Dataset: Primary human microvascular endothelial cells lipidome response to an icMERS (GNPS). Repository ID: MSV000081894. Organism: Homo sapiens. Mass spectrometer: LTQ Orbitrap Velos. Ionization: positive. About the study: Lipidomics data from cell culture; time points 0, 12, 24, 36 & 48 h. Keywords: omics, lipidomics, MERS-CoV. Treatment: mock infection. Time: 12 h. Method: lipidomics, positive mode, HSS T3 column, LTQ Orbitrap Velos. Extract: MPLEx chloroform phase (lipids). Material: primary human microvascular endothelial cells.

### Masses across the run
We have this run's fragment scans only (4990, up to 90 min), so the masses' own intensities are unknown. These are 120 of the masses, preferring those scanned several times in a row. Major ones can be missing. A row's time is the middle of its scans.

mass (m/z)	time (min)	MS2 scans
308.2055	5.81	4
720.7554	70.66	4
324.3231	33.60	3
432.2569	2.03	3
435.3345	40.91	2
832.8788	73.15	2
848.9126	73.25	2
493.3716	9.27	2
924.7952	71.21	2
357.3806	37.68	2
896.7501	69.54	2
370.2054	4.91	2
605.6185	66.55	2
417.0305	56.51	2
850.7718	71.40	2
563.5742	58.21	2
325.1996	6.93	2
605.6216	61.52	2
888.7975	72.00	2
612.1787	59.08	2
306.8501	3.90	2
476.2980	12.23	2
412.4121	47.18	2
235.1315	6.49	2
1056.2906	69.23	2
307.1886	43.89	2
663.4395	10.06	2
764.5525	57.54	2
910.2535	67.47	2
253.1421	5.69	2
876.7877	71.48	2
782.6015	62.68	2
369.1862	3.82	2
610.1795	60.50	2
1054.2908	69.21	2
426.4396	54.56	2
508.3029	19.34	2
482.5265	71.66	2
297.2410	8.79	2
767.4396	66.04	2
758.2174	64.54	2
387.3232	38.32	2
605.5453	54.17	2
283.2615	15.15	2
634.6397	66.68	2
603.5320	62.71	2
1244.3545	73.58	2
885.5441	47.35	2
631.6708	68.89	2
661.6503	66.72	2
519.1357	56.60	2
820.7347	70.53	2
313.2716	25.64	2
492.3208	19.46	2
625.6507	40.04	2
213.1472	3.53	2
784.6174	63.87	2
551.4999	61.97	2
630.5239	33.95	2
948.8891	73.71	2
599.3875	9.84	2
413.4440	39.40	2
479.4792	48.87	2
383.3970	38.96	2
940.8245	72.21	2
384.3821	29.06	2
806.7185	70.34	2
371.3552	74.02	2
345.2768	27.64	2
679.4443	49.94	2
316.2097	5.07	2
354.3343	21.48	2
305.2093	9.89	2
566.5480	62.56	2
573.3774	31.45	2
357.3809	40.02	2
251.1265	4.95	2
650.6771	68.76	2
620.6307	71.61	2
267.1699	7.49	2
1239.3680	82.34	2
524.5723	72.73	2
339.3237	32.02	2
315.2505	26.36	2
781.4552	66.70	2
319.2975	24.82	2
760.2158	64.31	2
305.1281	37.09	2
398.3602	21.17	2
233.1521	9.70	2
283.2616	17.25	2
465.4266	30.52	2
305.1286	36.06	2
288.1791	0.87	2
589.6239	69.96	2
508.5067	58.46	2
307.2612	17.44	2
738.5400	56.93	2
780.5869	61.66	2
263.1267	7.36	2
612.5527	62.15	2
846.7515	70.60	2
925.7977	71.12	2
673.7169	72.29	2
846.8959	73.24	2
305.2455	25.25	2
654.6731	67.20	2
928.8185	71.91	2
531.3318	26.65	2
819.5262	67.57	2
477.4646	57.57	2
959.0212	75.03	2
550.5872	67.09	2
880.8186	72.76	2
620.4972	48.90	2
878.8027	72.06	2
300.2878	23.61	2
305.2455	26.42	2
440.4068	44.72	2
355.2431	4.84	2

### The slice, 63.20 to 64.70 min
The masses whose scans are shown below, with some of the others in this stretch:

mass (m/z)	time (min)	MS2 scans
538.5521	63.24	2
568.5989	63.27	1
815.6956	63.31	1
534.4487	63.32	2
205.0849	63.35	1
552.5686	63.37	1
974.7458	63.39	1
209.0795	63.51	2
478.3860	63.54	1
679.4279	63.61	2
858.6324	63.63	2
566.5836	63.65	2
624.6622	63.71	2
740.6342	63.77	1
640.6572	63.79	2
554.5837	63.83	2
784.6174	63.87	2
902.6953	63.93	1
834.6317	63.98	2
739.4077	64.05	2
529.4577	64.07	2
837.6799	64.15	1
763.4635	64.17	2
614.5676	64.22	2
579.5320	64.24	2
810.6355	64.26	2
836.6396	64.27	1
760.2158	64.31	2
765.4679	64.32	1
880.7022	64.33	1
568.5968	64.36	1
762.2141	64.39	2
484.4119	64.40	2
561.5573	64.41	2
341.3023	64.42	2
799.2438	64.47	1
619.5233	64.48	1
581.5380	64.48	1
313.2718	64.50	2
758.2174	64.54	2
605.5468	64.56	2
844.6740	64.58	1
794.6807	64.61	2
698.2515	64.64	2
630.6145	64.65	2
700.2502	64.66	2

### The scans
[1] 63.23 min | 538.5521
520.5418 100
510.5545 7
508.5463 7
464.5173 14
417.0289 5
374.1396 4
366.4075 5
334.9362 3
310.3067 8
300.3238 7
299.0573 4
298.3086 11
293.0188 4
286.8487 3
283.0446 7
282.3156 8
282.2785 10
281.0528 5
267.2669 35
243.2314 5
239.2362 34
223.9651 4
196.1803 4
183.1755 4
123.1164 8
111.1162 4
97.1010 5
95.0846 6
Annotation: Likely formula C35H71NO2 ([M+H]+, ion C35H72NO2+). Confidence 0.86.
Peak assignments: 95.0846 C7H11+; 97.1010 C7H13+; 111.1162 C8H15+; 123.1164 C9H15+; 239.2362 C16H31O+; 243.2314 C15H31O2+; 267.2669 C18H35O+; 282.2785 C18H36NO+; 298.3086 C19H40NO+; 300.3238 C19H42NO+; 366.4075 C25H52N+; 464.5173 C32H66N+ (loss of C3H6O2); 520.5418 C35H70NO+ (loss of H2O)
Ranked candidates for C35H71NO2 [M+H]+: 2-(heptadecylamino)octadec-4-ene-1,3-diol, CCCCCCCCCCCCCC=CC(O)C(CO)NCCCCCCCCCCCCCCCCC (0.14); something else (0.86)

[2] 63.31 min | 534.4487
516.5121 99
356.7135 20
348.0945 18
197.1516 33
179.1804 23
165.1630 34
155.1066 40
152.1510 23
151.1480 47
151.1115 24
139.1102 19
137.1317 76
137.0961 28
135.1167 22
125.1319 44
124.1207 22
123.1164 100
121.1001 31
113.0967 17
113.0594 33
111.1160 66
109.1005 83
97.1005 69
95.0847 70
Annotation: Composition C33H60NO4+; not identified further. Confidence 0.96.
Peak assignments: 95.0847 C7H11+; 97.1005 C7H13+; 109.1005 C8H13+; 111.1160 C8H15+; 113.0594 C6H9O2+; 121.1001 C9H13+; 123.1164 C9H15+; 125.1319 C9H17+; 135.1167 C10H15+; 137.0961 C9H13O+; 137.1317 C10H17+; 139.1102 C9H15O+; 151.1115 C10H15O+; 151.1480 C11H19+; 155.1066 C9H15O2+; 165.1630 C12H21+

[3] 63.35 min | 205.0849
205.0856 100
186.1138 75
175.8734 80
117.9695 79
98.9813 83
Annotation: Tentative composition C12H13O3+. This scan alone may not settle the call.

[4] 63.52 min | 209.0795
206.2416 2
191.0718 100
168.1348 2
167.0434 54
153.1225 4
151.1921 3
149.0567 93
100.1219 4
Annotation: Tentative composition C11H13O4+.

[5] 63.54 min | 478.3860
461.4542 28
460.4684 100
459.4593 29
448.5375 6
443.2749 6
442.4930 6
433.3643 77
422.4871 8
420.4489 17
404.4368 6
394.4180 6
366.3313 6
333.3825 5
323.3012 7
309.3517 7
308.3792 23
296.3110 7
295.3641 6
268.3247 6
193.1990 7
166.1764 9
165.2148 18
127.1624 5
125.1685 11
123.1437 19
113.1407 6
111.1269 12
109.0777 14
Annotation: Tentative composition C29H52NO4+.

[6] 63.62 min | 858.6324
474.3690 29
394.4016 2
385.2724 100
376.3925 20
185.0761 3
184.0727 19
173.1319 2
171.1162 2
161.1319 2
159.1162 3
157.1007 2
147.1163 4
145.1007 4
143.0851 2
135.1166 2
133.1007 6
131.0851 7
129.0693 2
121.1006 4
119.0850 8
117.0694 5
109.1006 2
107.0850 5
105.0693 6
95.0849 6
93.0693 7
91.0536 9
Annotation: Composition C51H89NO7P+; not identified further. Confidence 0.98. Likely class: Glycerophospholipids.
Peak assignments: 91.0536 C7H7+; 93.0693 C7H9+; 95.0849 C7H11+; 105.0693 C8H9+; 107.0850 C8H11+; 117.0694 C9H9+; 119.0850 C9H11+; 121.1006 C9H13+; 131.0851 C10H11+; 133.1007 C10H13+; 145.1007 C11H13+; 184.0727 C5H15NO4P+; 376.3925 C26H50N+; 385.2724 C25H37O3+

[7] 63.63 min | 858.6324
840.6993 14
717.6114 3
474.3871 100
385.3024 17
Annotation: Composition C51H89NO7P+; not identified further. This scan alone may not settle the call.

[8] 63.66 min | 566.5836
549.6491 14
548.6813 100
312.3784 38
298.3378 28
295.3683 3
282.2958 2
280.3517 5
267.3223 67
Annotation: Composition C37H76NO2+; not identified further. This scan alone may not settle the call. Much of the strong signal is not assigned to this ion.

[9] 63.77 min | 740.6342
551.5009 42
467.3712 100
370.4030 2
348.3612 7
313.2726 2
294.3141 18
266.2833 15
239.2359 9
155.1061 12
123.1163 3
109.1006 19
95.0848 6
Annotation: Tentative composition C44H86NO7+.
Peak assignments: 95.0848 C7H11+; 109.1006 C8H13+; 155.1061 C9H15O2+; 239.2359 C16H31O+; 266.2833 C18H36N+; 294.3141 C20H40N+; 348.3612 C24H46N+; 467.3712 C28H51O5+; 551.5009 C35H67O4+

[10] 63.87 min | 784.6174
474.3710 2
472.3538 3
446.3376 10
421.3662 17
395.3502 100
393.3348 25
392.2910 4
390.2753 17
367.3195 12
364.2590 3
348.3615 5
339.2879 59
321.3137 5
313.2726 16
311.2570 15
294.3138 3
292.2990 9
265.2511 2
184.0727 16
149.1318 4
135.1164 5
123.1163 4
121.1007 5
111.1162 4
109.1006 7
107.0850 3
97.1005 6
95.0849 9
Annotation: Composition C45H87NO7P+; not identified further. Confidence 1.00. Likely class: Glycerophospholipids.
Peak assignments: 95.0849 C7H11+; 97.1005 C7H13+; 109.1006 C8H13+; 121.1007 C9H13+; 135.1164 C10H15+; 184.0727 C5H15NO4P+; 292.2990 C20H38N+; 311.2570 C19H35O3+; 313.2726 C19H37O3+; 321.3137 C22H41O+; 339.2879 C21H39O3+; 348.3615 C24H46N+; 367.3195 C23H43O3+; 390.2753 C20H41NO4P+; 392.2910 C20H43NO4P+; 393.3348 C25H45O3+; 395.3502 C25H47O3+; 421.3662 C27H49O3+; 446.3376 C24H49NO4P+

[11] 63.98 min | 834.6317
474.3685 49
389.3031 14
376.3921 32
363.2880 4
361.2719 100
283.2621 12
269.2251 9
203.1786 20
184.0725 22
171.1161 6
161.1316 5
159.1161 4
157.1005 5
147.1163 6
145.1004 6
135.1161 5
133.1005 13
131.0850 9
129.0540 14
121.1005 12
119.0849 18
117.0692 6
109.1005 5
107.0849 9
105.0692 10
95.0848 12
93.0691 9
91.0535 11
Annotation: Composition C49H89NO7P+; not identified further. Confidence 0.93.
Peak assignments: 91.0535 C7H7+; 93.0691 C7H9+; 95.0848 C7H11+; 105.0692 C8H9+; 107.0849 C8H11+; 109.1005 C8H13+; 117.0692 C9H9+; 119.0849 C9H11+; 121.1005 C9H13+; 129.0540 C6H9O3+; 131.0850 C10H11+; 133.1005 C10H13+; 135.1161 C10H15+; 145.1004 C11H13+; 147.1163 C11H15+; 157.1005 C12H13+; 159.1161 C12H15+; 161.1316 C12H17+; 171.1161 C13H15+; 184.0725 C5H15NO4P+; 203.1786 C15H23+; 269.2251 C20H29+; 283.2621 C18H35O2+; 361.2719 C23H37O3+; 363.2880 C23H39O3+; 376.3921 C26H50N+; 389.3031 C25H41O3+; 474.3685 C26H53NO4P+

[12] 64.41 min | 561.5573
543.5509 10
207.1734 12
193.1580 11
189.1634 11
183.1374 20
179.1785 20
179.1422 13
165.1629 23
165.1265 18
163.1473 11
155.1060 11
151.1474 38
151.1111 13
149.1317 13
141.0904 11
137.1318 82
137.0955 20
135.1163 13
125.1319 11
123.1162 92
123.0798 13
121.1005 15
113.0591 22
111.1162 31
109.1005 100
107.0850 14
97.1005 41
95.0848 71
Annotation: Tentative composition C38H73O2+. Confidence 0.78.
Peak assignments: 95.0848 C7H11+; 97.1005 C7H13+; 107.0850 C8H11+; 109.1005 C8H13+; 111.1162 C8H15+; 113.0591 C6H9O2+; 121.1005 C9H13+; 123.0798 C8H11O+; 123.1162 C9H15+; 125.1319 C9H17+; 135.1163 C10H15+; 137.0955 C9H13O+; 137.1318 C10H17+; 141.0904 C8H13O2+; 149.1317 C11H17+; 151.1111 C10H15O+; 151.1474 C11H19+; 155.1060 C9H15O2+; 163.1473 C12H19+; 165.1265 C11H17O+; 165.1629 C12H21+; 179.1422 C12H19O+; 179.1785 C13H23+; 183.1374 C11H19O2+; 189.1634 C14H21+; 193.1580 C13H21O+; 207.1734 C14H23O+

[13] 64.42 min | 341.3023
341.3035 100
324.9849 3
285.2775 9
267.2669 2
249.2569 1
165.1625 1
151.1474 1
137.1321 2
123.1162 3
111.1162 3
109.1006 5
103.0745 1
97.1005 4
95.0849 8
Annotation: Composition C21H41O3+; not identified further. Confidence 1.00.
Peak assignments: 95.0849 C7H11+; 97.1005 C7H13+; 103.0745 C5H11O2+; 109.1006 C8H13+; 111.1162 C8H15+; 123.1162 C9H15+; 137.1321 C10H17+; 151.1474 C11H19+; 165.1625 C12H21+; 249.2569 C18H33+ (loss of C3H8O3); 267.2669 C18H35O+ (loss of C3H6O2); 285.2775 C18H37O2+ (loss of C3H4O); 341.3035 C21H41O3+ precursor

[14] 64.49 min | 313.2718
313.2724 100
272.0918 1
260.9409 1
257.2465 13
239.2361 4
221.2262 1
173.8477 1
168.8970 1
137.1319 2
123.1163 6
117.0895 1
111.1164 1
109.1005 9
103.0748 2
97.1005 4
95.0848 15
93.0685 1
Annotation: Composition C19H37O3+; not identified further. Confidence 1.00.
Peak assignments: 93.0685 C7H9+; 95.0848 C7H11+; 97.1005 C7H13+; 103.0748 C5H11O2+; 109.1005 C8H13+; 111.1164 C8H15+; 117.0895 C6H13O2+; 123.1163 C9H15+; 137.1319 C10H17+; 221.2262 C16H29+ (loss of C3H8O3); 239.2361 C16H31O+ (loss of C3H6O2); 257.2465 C16H33O2+ (loss of C3H4O); 313.2724 C19H37O3+ precursor

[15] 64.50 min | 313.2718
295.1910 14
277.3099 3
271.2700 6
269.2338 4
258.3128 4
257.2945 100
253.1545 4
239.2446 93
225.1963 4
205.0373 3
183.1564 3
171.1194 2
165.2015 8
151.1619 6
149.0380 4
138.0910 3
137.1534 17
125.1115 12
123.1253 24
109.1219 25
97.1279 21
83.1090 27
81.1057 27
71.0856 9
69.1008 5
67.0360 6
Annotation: Composition C19H37O3+; not identified further. This scan alone may not settle the call.

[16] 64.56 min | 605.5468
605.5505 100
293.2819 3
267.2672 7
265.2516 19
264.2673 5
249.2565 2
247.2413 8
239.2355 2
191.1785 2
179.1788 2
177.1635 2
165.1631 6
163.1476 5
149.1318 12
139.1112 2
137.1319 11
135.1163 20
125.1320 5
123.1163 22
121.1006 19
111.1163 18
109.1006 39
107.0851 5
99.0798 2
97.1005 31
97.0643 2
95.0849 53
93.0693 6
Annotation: Likely formula C39H74O5 ([M+H-H2O]+, ion C39H73O4+). Confidence 0.95. Likely class: Glycerolipids.
Peak assignments: 93.0693 C7H9+; 95.0849 C7H11+; 97.1005 C7H13+; 99.0798 C6H11O+; 107.0851 C8H11+; 109.1006 C8H13+; 111.1163 C8H15+; 121.1006 C9H13+; 123.1163 C9H15+; 125.1320 C9H17+; 135.1163 C10H15+; 137.1319 C10H17+; 139.1112 C9H15O+; 149.1318 C11H17+; 163.1476 C12H19+; 165.1631 C12H21+; 177.1635 C13H21+; 179.1788 C13H23+; 247.2413 C18H31+; 249.2565 C18H33+; 265.2516 C18H33O+; 267.2672 C18H35O+; 293.2819 C20H37O+; 605.5505 C39H73O4+ precursor

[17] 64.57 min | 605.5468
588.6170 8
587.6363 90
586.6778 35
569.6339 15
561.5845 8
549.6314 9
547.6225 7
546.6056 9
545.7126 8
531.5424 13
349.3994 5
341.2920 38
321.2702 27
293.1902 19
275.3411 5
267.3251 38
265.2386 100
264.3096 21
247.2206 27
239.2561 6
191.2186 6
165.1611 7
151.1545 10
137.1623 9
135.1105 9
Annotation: Composition C39H73O4+; not identified further. This scan alone may not settle the call.

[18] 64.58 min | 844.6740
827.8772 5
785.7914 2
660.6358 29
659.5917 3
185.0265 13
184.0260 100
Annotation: Tentative composition C48H95NO8P+. This scan alone may not settle the call. Much of the strong signal is not assigned to this ion.

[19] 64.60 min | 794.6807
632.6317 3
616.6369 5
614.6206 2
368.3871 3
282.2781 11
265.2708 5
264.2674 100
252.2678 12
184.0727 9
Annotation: Likely formula C48H93NO8 ([M+H-H2O]+, ion C48H92NO7+). Confidence 0.99. Likely class: Sphingolipids.
Peak assignments: 252.2678 C17H34N+; 264.2674 C18H34N+; 282.2781 C18H36NO+; 616.6369 C42H82NO+

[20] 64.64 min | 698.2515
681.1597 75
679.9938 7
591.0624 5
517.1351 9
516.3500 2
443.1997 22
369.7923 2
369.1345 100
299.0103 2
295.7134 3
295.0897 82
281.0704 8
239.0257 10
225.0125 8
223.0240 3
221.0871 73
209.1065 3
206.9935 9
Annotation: Reads as siloxane background ion. This scan alone may not settle the call. Confidence 0.93.

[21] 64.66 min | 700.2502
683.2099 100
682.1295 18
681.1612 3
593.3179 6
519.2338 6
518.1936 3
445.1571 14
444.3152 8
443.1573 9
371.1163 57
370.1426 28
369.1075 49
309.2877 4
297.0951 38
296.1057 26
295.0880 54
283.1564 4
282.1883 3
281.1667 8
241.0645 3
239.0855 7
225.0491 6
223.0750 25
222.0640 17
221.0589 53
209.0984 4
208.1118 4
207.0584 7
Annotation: Reads as siloxane background ion. This scan alone may not settle the call. Confidence 0.93.

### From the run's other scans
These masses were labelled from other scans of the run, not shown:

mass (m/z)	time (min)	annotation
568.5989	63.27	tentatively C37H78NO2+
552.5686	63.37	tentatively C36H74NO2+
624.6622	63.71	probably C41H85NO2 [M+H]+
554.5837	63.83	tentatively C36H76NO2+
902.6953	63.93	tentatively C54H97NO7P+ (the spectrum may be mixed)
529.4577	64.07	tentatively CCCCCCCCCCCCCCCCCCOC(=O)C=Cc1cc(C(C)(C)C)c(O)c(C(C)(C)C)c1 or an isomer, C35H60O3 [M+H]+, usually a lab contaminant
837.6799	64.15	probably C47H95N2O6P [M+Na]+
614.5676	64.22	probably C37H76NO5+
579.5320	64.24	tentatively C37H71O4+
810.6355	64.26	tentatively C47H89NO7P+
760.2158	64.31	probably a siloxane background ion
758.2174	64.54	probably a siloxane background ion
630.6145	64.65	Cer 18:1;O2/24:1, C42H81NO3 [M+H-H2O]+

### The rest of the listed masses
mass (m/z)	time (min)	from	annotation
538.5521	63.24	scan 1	probably C35H71NO2 [M+H]+
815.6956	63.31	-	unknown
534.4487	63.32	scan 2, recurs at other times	C33H60NO4+ (perhaps background, or a peak's tail)
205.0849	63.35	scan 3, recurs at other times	tentatively C12H13O3+ (perhaps background, or a peak's tail)
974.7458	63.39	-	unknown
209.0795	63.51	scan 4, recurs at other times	tentatively C11H13O4+ (perhaps background, or a peak's tail)
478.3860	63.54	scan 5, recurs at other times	tentatively C29H52NO4+ (perhaps background, or a peak's tail)
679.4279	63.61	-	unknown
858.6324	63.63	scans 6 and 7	C51H89NO7P+
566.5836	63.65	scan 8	probably C37H76NO2+ (the spectrum may be mixed)
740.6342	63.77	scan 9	tentatively C44H86NO7+
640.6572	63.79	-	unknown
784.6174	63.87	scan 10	C45H87NO7P+
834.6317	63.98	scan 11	C49H89NO7P+
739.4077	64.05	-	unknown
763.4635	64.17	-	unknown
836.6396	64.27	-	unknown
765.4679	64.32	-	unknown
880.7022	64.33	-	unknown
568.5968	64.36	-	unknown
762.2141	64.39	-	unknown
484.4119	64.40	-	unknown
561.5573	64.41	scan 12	tentatively C38H73O2+
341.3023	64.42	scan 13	C21H41O3+
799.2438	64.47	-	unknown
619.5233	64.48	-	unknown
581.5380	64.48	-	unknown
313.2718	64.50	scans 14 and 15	C19H37O3+
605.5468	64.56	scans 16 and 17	probably C39H74O5 [M+H-H2O]+
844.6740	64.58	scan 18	tentatively C48H95NO8P+ (the spectrum may be mixed)
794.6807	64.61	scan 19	probably C48H93NO8 [M+H-H2O]+
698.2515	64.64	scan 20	probably a siloxane background ion
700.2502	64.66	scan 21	probably a siloxane background ion